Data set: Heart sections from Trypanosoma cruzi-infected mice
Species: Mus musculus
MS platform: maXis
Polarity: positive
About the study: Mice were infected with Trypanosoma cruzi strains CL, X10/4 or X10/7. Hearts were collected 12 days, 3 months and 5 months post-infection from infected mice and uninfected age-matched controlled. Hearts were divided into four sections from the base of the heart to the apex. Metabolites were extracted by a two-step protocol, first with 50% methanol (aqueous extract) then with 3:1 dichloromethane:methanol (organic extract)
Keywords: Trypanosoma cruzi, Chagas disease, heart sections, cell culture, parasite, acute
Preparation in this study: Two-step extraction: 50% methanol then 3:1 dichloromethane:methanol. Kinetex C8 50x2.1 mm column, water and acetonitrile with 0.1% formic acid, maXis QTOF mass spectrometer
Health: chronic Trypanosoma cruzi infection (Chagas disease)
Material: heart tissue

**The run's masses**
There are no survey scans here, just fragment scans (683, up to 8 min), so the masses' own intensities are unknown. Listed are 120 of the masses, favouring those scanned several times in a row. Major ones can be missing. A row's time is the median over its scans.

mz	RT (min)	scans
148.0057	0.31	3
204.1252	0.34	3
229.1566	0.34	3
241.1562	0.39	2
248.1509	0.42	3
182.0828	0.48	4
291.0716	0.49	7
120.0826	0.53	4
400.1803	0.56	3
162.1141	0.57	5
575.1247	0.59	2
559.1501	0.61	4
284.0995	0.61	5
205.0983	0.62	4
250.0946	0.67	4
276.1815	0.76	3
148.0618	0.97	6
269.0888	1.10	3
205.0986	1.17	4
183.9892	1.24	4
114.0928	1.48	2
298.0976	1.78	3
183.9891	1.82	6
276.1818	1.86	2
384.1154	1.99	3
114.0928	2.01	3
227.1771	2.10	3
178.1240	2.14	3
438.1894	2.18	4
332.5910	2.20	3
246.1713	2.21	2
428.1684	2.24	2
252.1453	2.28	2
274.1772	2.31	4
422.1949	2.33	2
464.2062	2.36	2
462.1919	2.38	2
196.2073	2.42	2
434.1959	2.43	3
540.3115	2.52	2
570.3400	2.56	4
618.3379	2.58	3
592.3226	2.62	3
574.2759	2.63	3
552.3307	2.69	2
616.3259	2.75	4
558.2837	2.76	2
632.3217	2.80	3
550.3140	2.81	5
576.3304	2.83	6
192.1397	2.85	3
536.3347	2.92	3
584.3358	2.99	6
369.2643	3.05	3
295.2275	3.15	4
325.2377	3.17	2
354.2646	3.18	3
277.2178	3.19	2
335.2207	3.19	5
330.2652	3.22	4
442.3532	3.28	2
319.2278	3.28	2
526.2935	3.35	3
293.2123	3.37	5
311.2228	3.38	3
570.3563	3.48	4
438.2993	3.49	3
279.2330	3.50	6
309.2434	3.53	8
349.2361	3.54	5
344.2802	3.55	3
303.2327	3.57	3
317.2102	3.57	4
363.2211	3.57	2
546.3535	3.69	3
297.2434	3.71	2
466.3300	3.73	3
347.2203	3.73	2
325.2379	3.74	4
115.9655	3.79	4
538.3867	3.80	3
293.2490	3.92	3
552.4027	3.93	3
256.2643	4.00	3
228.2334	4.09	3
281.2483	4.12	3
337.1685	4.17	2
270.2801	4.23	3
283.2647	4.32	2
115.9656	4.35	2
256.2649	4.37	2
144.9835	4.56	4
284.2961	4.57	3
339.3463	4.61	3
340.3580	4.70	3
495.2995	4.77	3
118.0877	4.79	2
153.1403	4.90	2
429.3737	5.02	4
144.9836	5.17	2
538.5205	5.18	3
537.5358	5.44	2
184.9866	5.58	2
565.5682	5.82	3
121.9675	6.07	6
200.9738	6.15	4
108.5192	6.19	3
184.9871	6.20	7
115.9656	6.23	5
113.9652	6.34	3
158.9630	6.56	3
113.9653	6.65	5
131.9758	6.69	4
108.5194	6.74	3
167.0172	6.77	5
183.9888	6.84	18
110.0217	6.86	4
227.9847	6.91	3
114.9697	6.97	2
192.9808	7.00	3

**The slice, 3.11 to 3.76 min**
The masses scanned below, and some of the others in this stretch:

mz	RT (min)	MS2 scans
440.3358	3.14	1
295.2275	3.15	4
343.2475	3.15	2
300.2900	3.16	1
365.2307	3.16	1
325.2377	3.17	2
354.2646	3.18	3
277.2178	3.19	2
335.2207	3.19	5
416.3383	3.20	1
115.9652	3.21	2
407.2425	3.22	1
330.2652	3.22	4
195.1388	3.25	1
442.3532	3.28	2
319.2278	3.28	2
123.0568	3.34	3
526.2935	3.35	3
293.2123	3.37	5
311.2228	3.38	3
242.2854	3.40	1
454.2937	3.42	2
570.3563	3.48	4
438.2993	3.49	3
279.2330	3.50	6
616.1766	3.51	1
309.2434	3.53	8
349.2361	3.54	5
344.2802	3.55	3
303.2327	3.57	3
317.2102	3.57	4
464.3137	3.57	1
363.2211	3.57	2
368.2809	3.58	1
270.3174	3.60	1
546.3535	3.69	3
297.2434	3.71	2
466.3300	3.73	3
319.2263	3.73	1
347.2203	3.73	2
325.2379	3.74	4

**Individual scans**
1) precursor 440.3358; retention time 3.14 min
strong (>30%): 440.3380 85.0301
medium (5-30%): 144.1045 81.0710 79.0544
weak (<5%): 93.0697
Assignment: Composition C25H46NO5+; not identified further. A better scan would help confirm this.
Assigned peaks:
79.0544 = C6H7+
81.0710 = C6H9+
85.0301 = C4H5O2+
93.0697 = C7H9+
440.3380 = C25H46NO5+ precursor

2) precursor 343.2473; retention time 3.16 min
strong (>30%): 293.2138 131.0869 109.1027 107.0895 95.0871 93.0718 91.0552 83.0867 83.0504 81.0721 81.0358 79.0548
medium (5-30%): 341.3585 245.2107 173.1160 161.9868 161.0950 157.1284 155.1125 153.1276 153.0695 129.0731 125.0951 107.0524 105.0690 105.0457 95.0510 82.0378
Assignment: Tentative composition C19H35O5+. A better scan would help confirm this.
Assigned peaks:
79.0548 = C6H7+
83.0504 = C5H7O+
83.0867 = C6H11+
91.0552 = C7H7+
95.0871 = C7H11+
105.0690 = C8H9+
109.1027 = C8H13+
125.0951 = C8H13O+
131.0869 = C10H11+
153.0695 = C12H9+
153.1276 = C10H17O+ (C9H18O4 lost)
161.0950 = C11H13O+
173.1160 = C9H17O3+ (C10H18O2 lost)
245.2107 = C14H29O3+ (C5H6O2 lost)
293.2138 = C18H29O3+

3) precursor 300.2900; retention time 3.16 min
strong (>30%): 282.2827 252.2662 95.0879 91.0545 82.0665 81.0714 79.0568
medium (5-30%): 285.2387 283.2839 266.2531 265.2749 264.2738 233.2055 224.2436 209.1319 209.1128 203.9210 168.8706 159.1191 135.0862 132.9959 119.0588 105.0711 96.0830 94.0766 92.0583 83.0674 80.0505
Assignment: Composition C18H38NO2+; not identified further. Much of the strong signal is not assigned to this ion.

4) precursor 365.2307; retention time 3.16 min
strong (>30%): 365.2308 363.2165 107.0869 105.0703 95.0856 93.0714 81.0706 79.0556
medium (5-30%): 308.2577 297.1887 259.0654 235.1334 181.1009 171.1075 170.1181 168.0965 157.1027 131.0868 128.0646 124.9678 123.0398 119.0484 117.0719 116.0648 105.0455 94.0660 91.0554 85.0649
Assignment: Composition C21H33O5+; not identified further. A better scan would help confirm this.
Assigned peaks:
79.0556 = C6H7+
81.0706 = C6H9+
85.0649 = C5H9O+
91.0554 = C7H7+
93.0714 = C7H9+
95.0856 = C7H11+
105.0703 = C8H9+
107.0869 = C8H11+
119.0484 = C8H7O+
131.0868 = C10H11+
157.1027 = C12H13+
181.1009 = C14H13+
235.1334 = C14H19O3+ (C7H14O2 lost)
365.2308 = C21H33O5+ precursor

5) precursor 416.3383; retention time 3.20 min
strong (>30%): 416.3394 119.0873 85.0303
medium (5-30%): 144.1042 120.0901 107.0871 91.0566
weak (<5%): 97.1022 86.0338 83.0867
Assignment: Tentative composition C23H46NO5+. A better scan would help confirm this. Much of the strong signal is not assigned to this ion.

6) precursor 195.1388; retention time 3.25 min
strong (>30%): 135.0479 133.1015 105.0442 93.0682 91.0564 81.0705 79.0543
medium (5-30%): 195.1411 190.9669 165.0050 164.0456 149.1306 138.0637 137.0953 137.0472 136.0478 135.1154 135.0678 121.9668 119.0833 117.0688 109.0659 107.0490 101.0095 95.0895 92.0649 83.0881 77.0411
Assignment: Composition C12H19O2+; not identified further. Much of the strong signal is not assigned to this ion.

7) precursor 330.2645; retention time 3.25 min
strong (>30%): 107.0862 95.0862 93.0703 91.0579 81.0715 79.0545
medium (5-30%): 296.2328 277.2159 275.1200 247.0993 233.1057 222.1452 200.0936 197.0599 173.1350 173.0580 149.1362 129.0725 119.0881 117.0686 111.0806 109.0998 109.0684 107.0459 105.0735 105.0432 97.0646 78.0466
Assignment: Tentative composition C18H36NO4+.
Assigned peaks:
79.0545 = C6H7+
81.0715 = C6H9+
93.0703 = C7H9+
95.0862 = C7H11+
97.0646 = C6H9O+
107.0862 = C8H11+
109.0998 = C8H13+
111.0806 = C7H11O+
117.0686 = C9H9+
277.2159 = C18H29O2+ (2 H2O + NH3 lost)

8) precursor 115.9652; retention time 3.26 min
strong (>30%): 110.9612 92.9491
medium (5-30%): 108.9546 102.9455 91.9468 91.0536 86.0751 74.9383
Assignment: Likely inorganic or metal-containing ion.

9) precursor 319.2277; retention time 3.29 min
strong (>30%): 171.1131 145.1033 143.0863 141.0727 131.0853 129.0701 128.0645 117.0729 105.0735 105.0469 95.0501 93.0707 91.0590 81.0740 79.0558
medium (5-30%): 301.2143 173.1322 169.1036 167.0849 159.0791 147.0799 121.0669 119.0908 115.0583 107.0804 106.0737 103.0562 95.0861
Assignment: Composition C20H31O3+; not identified further. A better scan would help confirm this. Much of the strong signal is not assigned to this ion.

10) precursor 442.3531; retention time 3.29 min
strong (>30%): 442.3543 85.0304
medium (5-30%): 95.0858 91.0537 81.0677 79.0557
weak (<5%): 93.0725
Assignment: Tentative composition C25H48NO5+. Much of the strong signal is not assigned to this ion.

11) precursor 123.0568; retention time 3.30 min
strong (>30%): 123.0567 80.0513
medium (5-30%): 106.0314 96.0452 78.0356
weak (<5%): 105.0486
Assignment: Mass differences fit NH3 to 106.0314, HCN to 96.0452, HNCO to 80.0513, CH3NO to 78.0356.

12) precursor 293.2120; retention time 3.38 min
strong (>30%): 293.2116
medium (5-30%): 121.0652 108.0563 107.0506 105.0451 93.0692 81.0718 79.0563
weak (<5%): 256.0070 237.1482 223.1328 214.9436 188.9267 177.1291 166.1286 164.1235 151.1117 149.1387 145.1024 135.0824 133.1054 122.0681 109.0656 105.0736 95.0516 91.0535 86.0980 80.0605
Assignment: Mass differences fit C4H8 to 237.1482. Fragments with one fitting formula: 149.1387 C5H17N4O+, 86.0980 C5H12N+.

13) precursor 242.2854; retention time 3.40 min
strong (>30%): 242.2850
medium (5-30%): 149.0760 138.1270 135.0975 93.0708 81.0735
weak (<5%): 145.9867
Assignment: Tentative composition C16H36N+. A better scan would help confirm this.

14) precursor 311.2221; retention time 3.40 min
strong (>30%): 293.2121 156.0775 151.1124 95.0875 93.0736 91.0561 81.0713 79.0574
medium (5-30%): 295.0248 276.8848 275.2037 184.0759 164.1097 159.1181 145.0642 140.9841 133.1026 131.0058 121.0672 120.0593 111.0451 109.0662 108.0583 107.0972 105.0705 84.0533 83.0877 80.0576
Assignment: Likely formula C18H30O4 ([M+H]+, ion C18H31O4+). Much of the strong signal is not assigned to this ion.

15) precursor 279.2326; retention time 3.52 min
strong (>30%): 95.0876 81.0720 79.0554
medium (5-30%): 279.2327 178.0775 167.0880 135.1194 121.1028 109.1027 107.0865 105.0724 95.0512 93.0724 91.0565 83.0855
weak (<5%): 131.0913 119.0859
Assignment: Composition C18H31O2+; not identified further. A better scan would help confirm this. Much of the strong signal is not assigned to this ion.

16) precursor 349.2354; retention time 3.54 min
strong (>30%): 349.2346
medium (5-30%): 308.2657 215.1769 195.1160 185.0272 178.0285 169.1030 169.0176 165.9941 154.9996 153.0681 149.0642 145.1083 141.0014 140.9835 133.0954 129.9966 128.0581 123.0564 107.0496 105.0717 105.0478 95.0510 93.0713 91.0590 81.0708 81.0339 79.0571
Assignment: Composition C21H33O4+; not identified further. A better scan would help confirm this. Much of the strong signal is not assigned to this ion.

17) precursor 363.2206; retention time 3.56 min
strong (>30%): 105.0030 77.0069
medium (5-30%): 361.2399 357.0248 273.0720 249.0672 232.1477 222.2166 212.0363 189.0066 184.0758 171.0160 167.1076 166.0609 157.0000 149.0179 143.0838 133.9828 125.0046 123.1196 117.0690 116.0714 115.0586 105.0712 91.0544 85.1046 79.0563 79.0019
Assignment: Tentative composition C21H31O5+. A better scan would help confirm this. Much of the strong signal is not assigned to this ion.

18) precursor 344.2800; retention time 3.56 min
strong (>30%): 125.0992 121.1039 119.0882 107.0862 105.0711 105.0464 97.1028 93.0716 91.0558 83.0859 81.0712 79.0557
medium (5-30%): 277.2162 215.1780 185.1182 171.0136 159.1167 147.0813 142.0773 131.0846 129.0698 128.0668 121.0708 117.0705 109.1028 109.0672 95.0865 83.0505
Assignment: Likely formula C19H34O4 ([M+NH4]+, ion C19H38NO4+).
Assigned peaks:
79.0557 = C6H7+
81.0712 = C6H9+
83.0505 = C5H7O+
83.0859 = C6H11+
91.0558 = C7H7+
93.0716 = C7H9+
95.0865 = C7H11+
97.1028 = C7H13+
105.0711 = C8H9+
107.0862 = C8H11+
109.1028 = C8H13+
117.0705 = C9H9+
129.0698 = C10H9+
131.0846 = C10H11+
147.0813 = C10H11O+
159.1167 = C12H15+
185.1182 = C10H17O3+ (C9H21NO lost)
215.1780 = C16H23+
277.2162 = C18H29O2+

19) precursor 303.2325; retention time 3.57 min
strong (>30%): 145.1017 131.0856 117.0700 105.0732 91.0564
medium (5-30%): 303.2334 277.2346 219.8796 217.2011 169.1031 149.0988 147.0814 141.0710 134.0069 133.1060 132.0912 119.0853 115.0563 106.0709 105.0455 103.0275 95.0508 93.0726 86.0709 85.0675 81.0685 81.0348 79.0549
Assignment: Composition C20H31O2+; not identified further. Much of the strong signal is not assigned to this ion.

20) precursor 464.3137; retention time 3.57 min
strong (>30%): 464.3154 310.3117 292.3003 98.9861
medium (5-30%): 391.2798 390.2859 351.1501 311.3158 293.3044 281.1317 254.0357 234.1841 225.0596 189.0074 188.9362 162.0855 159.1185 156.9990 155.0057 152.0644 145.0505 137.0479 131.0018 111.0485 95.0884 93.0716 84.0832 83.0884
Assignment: A weak lead: LPE O-18:2, C23H46NO6P, [M+H]+.
Assigned peaks:
93.0716 = C7H9+
159.1185 = C12H15+
234.1841 = C15H24NO+
292.3003 = C20H38N+ (C3H9O6P lost)
310.3117 = C20H40NO+ (C3H7O5P lost)
464.3154 = C23H47NO6P+ precursor

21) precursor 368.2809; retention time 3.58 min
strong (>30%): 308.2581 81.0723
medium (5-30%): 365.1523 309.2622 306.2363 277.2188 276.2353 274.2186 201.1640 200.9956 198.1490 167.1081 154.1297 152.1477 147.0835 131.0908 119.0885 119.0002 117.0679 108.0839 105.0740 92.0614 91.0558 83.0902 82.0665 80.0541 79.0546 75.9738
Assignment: Tentative composition C21H38NO4+.
Assigned peaks:
79.0546 = C6H7+
91.0558 = C7H7+
167.1081 = C10H15O2+
198.1490 = C11H20NO2+ (C10H18O2 lost)
201.1640 = C15H21+
274.2186 = C18H28NO+
276.2353 = C18H30NO+ (C3H8O3 lost)
277.2188 = C18H29O2+ (C3H9NO2 lost)
308.2581 = C19H34NO2+ (C2H4O2 lost)

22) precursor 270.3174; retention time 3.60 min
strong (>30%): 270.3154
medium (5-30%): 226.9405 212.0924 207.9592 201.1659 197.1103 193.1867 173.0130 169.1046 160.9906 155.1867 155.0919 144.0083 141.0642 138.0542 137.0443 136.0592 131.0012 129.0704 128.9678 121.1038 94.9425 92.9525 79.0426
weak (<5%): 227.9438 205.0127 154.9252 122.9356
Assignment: Tentative composition C18H40N+. A better scan would help confirm this.

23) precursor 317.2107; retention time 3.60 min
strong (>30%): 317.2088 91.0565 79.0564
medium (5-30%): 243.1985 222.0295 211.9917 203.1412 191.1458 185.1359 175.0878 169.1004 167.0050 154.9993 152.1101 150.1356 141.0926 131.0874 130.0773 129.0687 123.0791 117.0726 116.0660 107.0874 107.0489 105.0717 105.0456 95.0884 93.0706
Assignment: Fragments with one fitting formula: 141.0926 C8H13O2+, 93.0706 C7H9+.

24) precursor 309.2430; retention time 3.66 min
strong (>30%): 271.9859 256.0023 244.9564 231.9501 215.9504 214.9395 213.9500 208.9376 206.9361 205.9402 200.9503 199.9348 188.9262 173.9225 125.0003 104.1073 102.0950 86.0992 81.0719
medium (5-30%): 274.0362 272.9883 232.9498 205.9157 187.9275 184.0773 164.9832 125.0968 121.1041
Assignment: Comes out with scan 18, and together they fit one molecule, C19H34O4, as [M+NH4]+ there and [M+H-H2O]+ here. That would make the ion C19H33O3+.

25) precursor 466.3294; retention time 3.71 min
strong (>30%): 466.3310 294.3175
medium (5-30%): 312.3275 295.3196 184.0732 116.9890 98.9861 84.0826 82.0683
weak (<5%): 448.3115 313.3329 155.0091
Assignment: A weak lead: LPE O-18:1, C23H48NO6P, [M+H]+.
Assigned peaks:
155.0091 = C3H8O5P+
184.0732 = C5H15NO4P+
294.3175 = C20H40N+ (C3H9O6P lost)
312.3275 = C20H42NO+ (C3H7O5P lost)
466.3310 = C23H49NO6P+ precursor

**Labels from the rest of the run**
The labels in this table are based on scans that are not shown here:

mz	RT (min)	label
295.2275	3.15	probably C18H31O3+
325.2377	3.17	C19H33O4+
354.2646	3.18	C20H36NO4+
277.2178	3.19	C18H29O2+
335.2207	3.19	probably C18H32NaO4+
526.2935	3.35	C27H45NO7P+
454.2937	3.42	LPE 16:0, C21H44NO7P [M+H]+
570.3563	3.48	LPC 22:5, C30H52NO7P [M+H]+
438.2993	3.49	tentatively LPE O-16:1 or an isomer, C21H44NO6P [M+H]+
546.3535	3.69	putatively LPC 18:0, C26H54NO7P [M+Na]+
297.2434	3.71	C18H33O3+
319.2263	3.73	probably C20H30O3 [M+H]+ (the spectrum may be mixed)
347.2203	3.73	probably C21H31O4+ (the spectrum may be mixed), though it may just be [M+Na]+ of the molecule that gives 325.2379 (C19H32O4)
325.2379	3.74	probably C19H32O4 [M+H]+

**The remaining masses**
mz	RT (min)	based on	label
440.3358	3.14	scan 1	probably C25H46NO5+
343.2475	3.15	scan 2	tentatively C19H35O5+
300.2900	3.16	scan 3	probably C18H38NO2+ (the spectrum may be mixed)
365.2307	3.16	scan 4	probably C21H33O5+
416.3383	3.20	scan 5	tentatively C23H46NO5+ (the spectrum may be mixed)
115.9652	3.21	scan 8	probably an inorganic or metal-containing ion
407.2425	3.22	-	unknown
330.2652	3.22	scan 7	tentatively C18H36NO4+
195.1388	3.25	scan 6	probably C12H19O2+ (the spectrum may be mixed)
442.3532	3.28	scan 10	tentatively C25H48NO5+ (the spectrum may be mixed)
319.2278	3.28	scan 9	probably C20H31O3+ (the spectrum may be mixed)
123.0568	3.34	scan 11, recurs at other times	unknown (perhaps background, or a peak's tail)
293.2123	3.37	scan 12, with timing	probably [M+H-H2O]+ of the molecule that gives 311.2228 (C18H30O4)
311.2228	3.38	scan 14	probably C18H30O4 [M+H]+ (the spectrum may be mixed)
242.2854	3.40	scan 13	tentatively C16H36N+
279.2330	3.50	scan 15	probably C18H31O2+ (the spectrum may be mixed)
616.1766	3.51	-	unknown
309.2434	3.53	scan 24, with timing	probably [M+H-H2O]+ of the molecule that gives 344.2802 (C19H34O4)
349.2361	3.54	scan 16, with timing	probably C21H33O4+ (the spectrum may be mixed), though it may just be [M+Na]+ of the molecule that gives 344.2802 (C19H34O4)
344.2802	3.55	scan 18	probably C19H34O4 [M+NH4]+
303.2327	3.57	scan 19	probably C20H31O2+ (the spectrum may be mixed)
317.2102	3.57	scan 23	unknown
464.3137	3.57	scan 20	tentatively LPE O-18:2, C23H46NO6P [M+H]+
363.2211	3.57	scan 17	tentatively C21H31O5+ (the spectrum may be mixed)
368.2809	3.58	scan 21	tentatively C21H38NO4+
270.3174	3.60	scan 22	tentatively C18H40N+
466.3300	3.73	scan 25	tentatively LPE O-18:1, C23H48NO6P [M+H]+

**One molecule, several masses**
- At 3.38 min, 2 masses probably come from one molecule, C18H30O4: 311.2228 [M+H]+ and 293.2123 [M+H-H2O]+.
- At 3.55 min, 2 masses probably come from one molecule, C19H34O4: 344.2802 [M+NH4]+ and 309.2434 [M+H-H2O]+.